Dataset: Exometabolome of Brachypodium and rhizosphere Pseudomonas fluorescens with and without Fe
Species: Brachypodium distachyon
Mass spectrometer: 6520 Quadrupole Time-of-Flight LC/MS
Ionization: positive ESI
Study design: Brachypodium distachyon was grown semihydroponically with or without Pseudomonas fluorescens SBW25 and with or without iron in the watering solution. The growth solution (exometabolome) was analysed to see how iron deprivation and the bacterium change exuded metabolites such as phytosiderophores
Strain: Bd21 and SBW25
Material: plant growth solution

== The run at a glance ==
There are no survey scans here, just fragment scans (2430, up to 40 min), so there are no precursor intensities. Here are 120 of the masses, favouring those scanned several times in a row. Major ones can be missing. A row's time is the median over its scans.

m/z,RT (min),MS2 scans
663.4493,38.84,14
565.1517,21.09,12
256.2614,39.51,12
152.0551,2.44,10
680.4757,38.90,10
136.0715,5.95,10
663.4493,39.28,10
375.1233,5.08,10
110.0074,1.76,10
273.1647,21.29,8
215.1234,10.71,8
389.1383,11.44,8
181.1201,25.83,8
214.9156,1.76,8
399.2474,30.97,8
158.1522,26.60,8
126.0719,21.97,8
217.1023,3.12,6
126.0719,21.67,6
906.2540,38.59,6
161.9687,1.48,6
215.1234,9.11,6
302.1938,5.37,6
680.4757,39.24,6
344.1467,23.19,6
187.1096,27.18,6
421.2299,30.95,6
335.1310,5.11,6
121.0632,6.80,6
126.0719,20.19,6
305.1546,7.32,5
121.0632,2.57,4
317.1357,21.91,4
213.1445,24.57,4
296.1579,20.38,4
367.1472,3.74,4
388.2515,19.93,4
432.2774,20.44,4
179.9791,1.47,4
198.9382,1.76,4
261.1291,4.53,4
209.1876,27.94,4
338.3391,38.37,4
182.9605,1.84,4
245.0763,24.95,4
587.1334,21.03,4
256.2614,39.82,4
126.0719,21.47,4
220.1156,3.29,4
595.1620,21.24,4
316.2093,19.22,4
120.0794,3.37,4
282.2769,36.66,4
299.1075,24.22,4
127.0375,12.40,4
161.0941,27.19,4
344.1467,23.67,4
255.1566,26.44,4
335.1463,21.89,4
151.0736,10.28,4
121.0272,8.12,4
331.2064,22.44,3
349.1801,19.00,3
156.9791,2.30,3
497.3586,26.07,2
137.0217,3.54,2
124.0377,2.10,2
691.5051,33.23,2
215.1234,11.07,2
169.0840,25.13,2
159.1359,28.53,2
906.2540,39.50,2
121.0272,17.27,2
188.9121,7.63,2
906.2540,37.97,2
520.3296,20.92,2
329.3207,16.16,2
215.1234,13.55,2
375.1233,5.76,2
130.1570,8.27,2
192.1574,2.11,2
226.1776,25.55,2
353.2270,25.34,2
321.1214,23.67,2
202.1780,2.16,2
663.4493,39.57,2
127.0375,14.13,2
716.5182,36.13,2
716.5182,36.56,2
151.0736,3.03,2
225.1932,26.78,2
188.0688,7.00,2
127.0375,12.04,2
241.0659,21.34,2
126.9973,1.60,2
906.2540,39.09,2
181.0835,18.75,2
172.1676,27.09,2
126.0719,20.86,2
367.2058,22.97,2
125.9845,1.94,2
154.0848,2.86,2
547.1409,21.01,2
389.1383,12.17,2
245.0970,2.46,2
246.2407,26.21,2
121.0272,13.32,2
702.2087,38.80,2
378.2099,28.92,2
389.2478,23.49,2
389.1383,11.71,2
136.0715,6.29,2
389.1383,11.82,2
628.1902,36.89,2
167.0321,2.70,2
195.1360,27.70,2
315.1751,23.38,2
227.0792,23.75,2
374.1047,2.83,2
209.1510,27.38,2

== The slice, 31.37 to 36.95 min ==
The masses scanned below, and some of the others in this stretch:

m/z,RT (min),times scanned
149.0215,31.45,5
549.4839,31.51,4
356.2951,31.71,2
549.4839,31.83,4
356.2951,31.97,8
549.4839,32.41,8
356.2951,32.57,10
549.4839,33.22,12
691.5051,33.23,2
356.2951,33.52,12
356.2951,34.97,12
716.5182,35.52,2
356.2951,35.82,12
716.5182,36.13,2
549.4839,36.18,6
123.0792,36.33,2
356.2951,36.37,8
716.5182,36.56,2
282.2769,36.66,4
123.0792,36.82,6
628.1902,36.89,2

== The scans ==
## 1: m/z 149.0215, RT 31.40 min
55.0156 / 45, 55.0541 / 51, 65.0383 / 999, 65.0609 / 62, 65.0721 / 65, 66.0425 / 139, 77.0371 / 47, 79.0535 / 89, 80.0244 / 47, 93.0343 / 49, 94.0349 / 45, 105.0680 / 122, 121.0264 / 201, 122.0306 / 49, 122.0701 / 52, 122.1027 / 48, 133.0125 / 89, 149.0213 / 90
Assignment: Mass differences fit CO to 121.0264. Best ion formula, uncertain: C8H5O3+.

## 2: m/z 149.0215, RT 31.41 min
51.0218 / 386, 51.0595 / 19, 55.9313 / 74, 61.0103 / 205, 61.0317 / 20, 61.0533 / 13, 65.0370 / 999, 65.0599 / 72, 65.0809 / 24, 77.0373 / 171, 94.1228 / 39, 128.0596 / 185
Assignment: The ion is C8H5O3+. This scan alone may not settle the call.

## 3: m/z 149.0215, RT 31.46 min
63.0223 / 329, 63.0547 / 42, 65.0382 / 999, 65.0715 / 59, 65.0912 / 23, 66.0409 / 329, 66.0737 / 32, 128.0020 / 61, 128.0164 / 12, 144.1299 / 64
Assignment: Mass differences fit C3H2O3 to 63.0223. Best ion formula, uncertain: C8H5O3+.

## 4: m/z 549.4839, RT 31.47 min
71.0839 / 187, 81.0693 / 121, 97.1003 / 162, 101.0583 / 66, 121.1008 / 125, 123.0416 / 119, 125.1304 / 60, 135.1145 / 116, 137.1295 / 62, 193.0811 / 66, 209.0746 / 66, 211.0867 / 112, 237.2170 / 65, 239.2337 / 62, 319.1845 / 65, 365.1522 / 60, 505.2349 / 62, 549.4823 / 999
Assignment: Best ion formula, uncertain: C35H65O4+.

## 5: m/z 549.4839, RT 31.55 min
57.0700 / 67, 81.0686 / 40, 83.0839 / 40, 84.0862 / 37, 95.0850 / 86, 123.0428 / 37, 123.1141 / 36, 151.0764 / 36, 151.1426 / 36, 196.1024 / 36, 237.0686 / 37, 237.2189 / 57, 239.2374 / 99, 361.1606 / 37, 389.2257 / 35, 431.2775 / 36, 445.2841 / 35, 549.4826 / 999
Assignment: Best ion formula, uncertain: C35H65O4+.

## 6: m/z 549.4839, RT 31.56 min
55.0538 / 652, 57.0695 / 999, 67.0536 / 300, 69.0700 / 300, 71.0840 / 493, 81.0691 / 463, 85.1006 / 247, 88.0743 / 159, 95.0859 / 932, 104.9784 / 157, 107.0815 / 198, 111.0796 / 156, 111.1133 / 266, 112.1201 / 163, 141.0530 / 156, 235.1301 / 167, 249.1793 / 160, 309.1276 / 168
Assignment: Fragments with one fitting formula: 81.0691 C6H9+, 71.0840 C5H11+, 69.0700 C5H9+, 57.0695 C4H9+, 55.0538 C4H7+.

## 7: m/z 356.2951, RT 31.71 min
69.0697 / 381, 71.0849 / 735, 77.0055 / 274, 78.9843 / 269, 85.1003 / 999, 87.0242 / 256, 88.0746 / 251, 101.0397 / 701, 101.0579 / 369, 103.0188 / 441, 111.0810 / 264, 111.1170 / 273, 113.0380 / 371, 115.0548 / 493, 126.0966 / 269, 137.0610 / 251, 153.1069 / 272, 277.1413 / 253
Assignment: Fragments with one fitting formula: 113.0380 C9H5+, 111.1170 C8H15+, 85.1003 C6H13+, 71.0849 C5H11+, 69.0697 C5H9+.

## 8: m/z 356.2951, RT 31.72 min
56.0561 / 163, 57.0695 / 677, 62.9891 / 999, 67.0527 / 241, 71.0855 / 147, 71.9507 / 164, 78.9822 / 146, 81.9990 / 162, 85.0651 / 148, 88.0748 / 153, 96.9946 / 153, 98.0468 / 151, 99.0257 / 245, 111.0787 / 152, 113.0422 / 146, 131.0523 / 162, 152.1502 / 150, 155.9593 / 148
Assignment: Fragments with one fitting formula: 88.0748 C4H10NO+, 85.0651 C5H9O+, 71.0855 C5H11+, 57.0695 C4H9+. Tentative formulas, best first: C21H42NOS+, score 0.57. Top candidate: [M+H]+ of C21H41NOS.

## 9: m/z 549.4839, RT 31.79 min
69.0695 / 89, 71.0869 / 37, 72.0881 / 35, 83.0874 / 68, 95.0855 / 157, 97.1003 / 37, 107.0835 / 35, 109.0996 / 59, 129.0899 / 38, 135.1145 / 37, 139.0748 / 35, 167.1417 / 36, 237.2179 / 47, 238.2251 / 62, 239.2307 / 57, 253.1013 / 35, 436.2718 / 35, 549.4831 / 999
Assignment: Best ion formula, uncertain: C35H65O4+.

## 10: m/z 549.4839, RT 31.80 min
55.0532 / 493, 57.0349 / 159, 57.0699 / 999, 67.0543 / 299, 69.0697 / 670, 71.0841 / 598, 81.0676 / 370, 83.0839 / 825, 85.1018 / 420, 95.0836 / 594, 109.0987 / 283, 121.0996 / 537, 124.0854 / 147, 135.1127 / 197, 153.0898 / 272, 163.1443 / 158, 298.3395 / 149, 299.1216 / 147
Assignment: Best ion formula, uncertain: C35H65O4+.

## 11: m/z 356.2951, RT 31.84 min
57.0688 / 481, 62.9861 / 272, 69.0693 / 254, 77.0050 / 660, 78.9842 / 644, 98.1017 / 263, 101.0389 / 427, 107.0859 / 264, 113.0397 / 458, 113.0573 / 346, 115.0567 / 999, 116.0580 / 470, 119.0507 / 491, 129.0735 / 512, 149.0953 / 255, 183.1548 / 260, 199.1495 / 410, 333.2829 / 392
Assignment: Fragments with one fitting formula: 149.0953 C10H13O+, 69.0693 C5H9+, 57.0688 C4H9+.

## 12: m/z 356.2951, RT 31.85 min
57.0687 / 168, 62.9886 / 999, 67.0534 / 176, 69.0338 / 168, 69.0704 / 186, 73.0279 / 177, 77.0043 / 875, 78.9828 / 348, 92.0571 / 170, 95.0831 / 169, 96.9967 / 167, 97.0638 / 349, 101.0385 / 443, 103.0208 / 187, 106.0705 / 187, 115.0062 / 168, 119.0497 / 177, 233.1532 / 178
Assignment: Fragments with one fitting formula: 101.0385 C8H5+, 69.0338 C4H5O+, 67.0534 C5H7+, 57.0687 C4H9+. Tentative formulas, best first: C21H42NOS+, score 0.65. Top candidate: [M+H]+ of C21H41NOS.

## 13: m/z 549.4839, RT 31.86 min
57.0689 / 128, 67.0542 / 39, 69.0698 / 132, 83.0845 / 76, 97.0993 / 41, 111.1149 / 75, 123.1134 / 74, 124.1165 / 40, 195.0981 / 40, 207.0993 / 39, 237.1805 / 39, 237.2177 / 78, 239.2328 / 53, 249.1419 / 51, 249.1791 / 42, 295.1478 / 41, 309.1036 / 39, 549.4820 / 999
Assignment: The ion is C35H65O4+. This scan alone may not settle the call.

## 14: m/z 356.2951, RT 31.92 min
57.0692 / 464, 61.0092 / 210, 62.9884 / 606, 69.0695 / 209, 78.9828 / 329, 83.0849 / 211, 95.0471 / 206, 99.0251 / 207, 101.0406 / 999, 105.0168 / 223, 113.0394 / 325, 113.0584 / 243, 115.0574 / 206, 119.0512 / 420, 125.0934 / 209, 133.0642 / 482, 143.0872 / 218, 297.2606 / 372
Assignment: Fragments with one fitting formula: 83.0849 C6H11+, 69.0695 C5H9+, 57.0692 C4H9+. Tentative formulas, best first: C21H42NOS+, score 0.57. Top candidate: [M+H]+ of C21H41NOS.

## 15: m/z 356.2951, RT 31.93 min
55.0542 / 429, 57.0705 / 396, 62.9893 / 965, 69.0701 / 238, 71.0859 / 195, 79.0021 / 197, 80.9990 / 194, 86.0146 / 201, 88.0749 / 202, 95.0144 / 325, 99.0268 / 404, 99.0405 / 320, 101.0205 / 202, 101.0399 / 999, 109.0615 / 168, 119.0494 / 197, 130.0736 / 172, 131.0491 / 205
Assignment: Fragments with one fitting formula: 88.0749 C4H10NO+, 71.0859 C5H11+, 69.0701 C5H9+, 55.0542 C4H7+.

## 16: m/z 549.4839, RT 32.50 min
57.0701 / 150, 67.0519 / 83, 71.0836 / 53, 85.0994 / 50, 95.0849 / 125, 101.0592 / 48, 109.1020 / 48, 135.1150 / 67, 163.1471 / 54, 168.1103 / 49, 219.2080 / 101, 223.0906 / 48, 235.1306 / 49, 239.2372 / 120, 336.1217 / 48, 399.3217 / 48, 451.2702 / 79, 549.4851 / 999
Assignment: Best ion formula, uncertain: C35H65O4+.

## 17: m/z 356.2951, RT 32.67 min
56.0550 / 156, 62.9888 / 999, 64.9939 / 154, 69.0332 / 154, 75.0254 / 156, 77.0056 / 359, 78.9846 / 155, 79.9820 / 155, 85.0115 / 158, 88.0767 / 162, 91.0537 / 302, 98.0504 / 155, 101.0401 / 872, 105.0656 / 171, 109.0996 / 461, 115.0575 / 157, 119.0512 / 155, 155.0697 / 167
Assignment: Fragments with one fitting formula: 109.0996 C8H13+, 91.0537 C7H7+, 69.0332 C4H5O+. Commonly read as 91.0537 (benzyl or tropylium), though other structures fit. Tentative formulas, best first: C21H42NOS+, score 0.72. Top candidate: [M+H]+ of C21H41NOS.

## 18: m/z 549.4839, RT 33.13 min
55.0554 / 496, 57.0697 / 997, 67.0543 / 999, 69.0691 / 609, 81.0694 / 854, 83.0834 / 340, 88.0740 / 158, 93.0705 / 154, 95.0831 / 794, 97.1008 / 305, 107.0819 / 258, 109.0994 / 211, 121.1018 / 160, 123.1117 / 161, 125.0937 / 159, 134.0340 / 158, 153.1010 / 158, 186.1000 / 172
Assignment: C35H65O4+; most likely C35H66O5 as [M+H-H2O]+. No structure assigned. Class: Glycerolipids. This scan alone may not settle the call.

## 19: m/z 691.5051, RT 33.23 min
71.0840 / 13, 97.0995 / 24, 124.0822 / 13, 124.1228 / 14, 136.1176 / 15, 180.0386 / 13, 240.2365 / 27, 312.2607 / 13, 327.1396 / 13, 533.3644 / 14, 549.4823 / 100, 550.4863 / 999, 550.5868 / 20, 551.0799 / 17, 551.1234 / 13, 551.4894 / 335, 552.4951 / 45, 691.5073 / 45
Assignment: Mass differences fit C2H8NO4P to 550.4863. The ion is C37H73NO8P+. Class: Glycerophospholipids. The selected precursor is its M+1 isotope peak.

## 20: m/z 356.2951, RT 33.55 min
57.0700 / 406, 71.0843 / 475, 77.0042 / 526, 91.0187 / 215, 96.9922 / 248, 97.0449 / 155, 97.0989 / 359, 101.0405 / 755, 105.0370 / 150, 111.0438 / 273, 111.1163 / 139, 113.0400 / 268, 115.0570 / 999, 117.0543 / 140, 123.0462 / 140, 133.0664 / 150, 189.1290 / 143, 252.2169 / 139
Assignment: Fragments with one fitting formula: 111.1163 C8H15+, 71.0843 C5H11+, 57.0700 C4H9+. Tentative formulas, best first: C21H42NOS+, score 0.59. Top candidate: [M+H]+ of C21H41NOS.

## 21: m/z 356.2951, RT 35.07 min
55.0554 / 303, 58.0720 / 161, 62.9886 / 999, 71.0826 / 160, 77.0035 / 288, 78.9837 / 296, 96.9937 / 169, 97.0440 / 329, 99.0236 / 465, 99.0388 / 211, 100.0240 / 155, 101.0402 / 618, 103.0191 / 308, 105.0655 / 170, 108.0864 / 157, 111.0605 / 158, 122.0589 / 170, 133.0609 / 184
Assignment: Unassigned.

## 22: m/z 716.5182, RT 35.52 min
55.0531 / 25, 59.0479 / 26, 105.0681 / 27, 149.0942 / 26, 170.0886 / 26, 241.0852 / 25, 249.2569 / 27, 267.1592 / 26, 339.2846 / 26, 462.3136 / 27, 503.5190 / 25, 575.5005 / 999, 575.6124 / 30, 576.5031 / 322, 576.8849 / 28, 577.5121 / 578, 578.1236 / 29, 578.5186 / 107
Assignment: [M+H]+ of PE 34:2, C39H74NO8P (rule-based lipid annotation).

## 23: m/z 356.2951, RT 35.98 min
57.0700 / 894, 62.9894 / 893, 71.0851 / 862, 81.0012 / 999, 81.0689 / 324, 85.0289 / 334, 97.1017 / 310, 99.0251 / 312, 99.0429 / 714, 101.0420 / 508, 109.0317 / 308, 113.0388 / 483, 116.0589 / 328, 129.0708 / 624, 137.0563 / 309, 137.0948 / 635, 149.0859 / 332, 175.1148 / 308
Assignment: Fragments with one fitting formula: 81.0689 C6H9+, 71.0851 C5H11+, 57.0700 C4H9+.

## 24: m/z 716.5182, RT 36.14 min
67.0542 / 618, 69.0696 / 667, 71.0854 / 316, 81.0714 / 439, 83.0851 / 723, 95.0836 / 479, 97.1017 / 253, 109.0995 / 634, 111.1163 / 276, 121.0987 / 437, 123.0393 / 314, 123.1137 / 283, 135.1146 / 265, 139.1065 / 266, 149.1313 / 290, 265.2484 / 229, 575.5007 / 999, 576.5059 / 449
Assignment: PE 34:2, C39H74NO8P, [M+H]+; phosphatidylethanolamine by its class-specific fragments.

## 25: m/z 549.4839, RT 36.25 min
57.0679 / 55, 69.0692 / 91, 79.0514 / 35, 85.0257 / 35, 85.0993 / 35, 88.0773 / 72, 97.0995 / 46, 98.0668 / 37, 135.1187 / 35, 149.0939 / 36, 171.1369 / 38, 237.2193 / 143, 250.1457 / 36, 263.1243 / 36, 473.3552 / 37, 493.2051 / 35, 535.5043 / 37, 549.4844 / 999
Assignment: Best ion formula, uncertain: C35H65O4+.

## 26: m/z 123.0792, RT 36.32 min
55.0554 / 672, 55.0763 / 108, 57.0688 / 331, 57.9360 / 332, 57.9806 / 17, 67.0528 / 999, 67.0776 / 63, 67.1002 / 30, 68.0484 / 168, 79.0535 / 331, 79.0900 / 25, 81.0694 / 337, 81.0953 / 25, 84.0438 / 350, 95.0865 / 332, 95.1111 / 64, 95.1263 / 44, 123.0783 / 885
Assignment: The ion is C8H11O+.
Candidates for C8H10O [M+H]+, with the chance of each:
1-methyl-3-oxatricyclo[3.2.1.02,4]oct-2(4)-ene, CC12CCC(C1)C1=C2O1 11%
1,2,3,5-tetrahydropentalen-2-ol, OC1CC2=CCC=C2C1 11%
tricyclo[3.2.1.02,4]octan-3-one, O=C1C2C3CCC(C3)C12 9%
other 69%

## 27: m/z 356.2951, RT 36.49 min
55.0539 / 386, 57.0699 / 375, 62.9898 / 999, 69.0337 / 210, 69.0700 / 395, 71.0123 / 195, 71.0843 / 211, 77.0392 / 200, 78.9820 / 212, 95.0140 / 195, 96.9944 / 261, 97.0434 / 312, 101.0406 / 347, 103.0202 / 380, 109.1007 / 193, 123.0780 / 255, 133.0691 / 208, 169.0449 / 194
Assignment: Fragments with one fitting formula: 71.0843 C5H11+, 69.0700 C5H9+, 69.0337 C4H5O+, 57.0699 C4H9+, 55.0539 C4H7+. Tentative formulas, best first: C21H42NOS+, score 0.67. Top candidate: [M+H]+ of C21H41NOS.

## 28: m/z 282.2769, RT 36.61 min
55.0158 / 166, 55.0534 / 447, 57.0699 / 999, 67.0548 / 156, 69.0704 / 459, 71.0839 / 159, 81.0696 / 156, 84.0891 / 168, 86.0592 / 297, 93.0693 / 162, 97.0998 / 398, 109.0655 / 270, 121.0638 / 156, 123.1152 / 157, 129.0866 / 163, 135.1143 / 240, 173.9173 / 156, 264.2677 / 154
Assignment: Tentatively the lipid FA 18:1 amide (C18H35NO, [M+H]+).

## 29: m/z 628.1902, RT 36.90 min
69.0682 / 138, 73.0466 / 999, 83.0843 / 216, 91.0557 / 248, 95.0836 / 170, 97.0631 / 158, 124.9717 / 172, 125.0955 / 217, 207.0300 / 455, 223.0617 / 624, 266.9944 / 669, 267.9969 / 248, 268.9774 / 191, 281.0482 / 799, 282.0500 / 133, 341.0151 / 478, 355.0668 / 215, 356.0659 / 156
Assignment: Fragments with one fitting formula: 125.0955 C8H13O+, 83.0843 C6H11+.

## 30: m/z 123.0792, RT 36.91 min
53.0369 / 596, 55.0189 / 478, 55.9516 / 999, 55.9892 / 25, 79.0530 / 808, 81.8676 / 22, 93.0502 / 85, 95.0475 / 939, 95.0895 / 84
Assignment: Mass differences fit C2H4 to 95.0475. Best ion formula, uncertain: C8H11O+. This scan alone may not settle the call.

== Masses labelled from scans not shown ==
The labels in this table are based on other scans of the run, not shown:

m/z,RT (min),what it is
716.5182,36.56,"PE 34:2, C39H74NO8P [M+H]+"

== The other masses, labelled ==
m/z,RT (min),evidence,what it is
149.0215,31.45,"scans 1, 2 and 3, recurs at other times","tentatively C8H5O3+ (perhaps background, or a peak's tail)"
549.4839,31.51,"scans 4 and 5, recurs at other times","tentatively C35H65O4+ (perhaps background, or a peak's tail)"
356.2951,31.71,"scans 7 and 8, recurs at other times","unlabelled (perhaps background, or a peak's tail)"
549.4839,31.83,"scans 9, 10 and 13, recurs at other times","tentatively C35H65O4+ (perhaps background, or a peak's tail)"
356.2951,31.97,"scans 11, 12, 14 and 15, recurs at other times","unlabelled (perhaps background, or a peak's tail)"
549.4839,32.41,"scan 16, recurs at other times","tentatively C35H65O4+ (perhaps background, or a peak's tail)"
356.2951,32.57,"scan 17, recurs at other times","unlabelled (perhaps background, or a peak's tail)"
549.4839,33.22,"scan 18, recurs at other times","probably C35H66O5 [M+H-H2O]+ (perhaps background, or a peak's tail)"
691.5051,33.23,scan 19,perhaps an isotope peak of C37H73NO8P+
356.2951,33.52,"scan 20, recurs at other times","unlabelled (perhaps background, or a peak's tail)"
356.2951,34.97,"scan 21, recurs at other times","unlabelled (perhaps background, or a peak's tail)"
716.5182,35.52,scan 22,"PE 34:2, C39H74NO8P [M+H]+"
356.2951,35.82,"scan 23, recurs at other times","unlabelled (perhaps background, or a peak's tail)"
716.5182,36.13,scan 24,"PE 34:2, C39H74NO8P [M+H]+"
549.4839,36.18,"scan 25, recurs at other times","tentatively C35H65O4+ (perhaps background, or a peak's tail)"
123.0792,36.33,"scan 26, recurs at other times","C8H11O+ (perhaps background, or a peak's tail)"
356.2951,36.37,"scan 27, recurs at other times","unlabelled (perhaps background, or a peak's tail)"
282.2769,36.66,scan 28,"tentatively FA 18:1 amide, C18H35NO [M+H]+, usually a lab contaminant"
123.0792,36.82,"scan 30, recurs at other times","tentatively C8H11O+ (perhaps background, or a peak's tail)"
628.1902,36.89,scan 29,unlabelled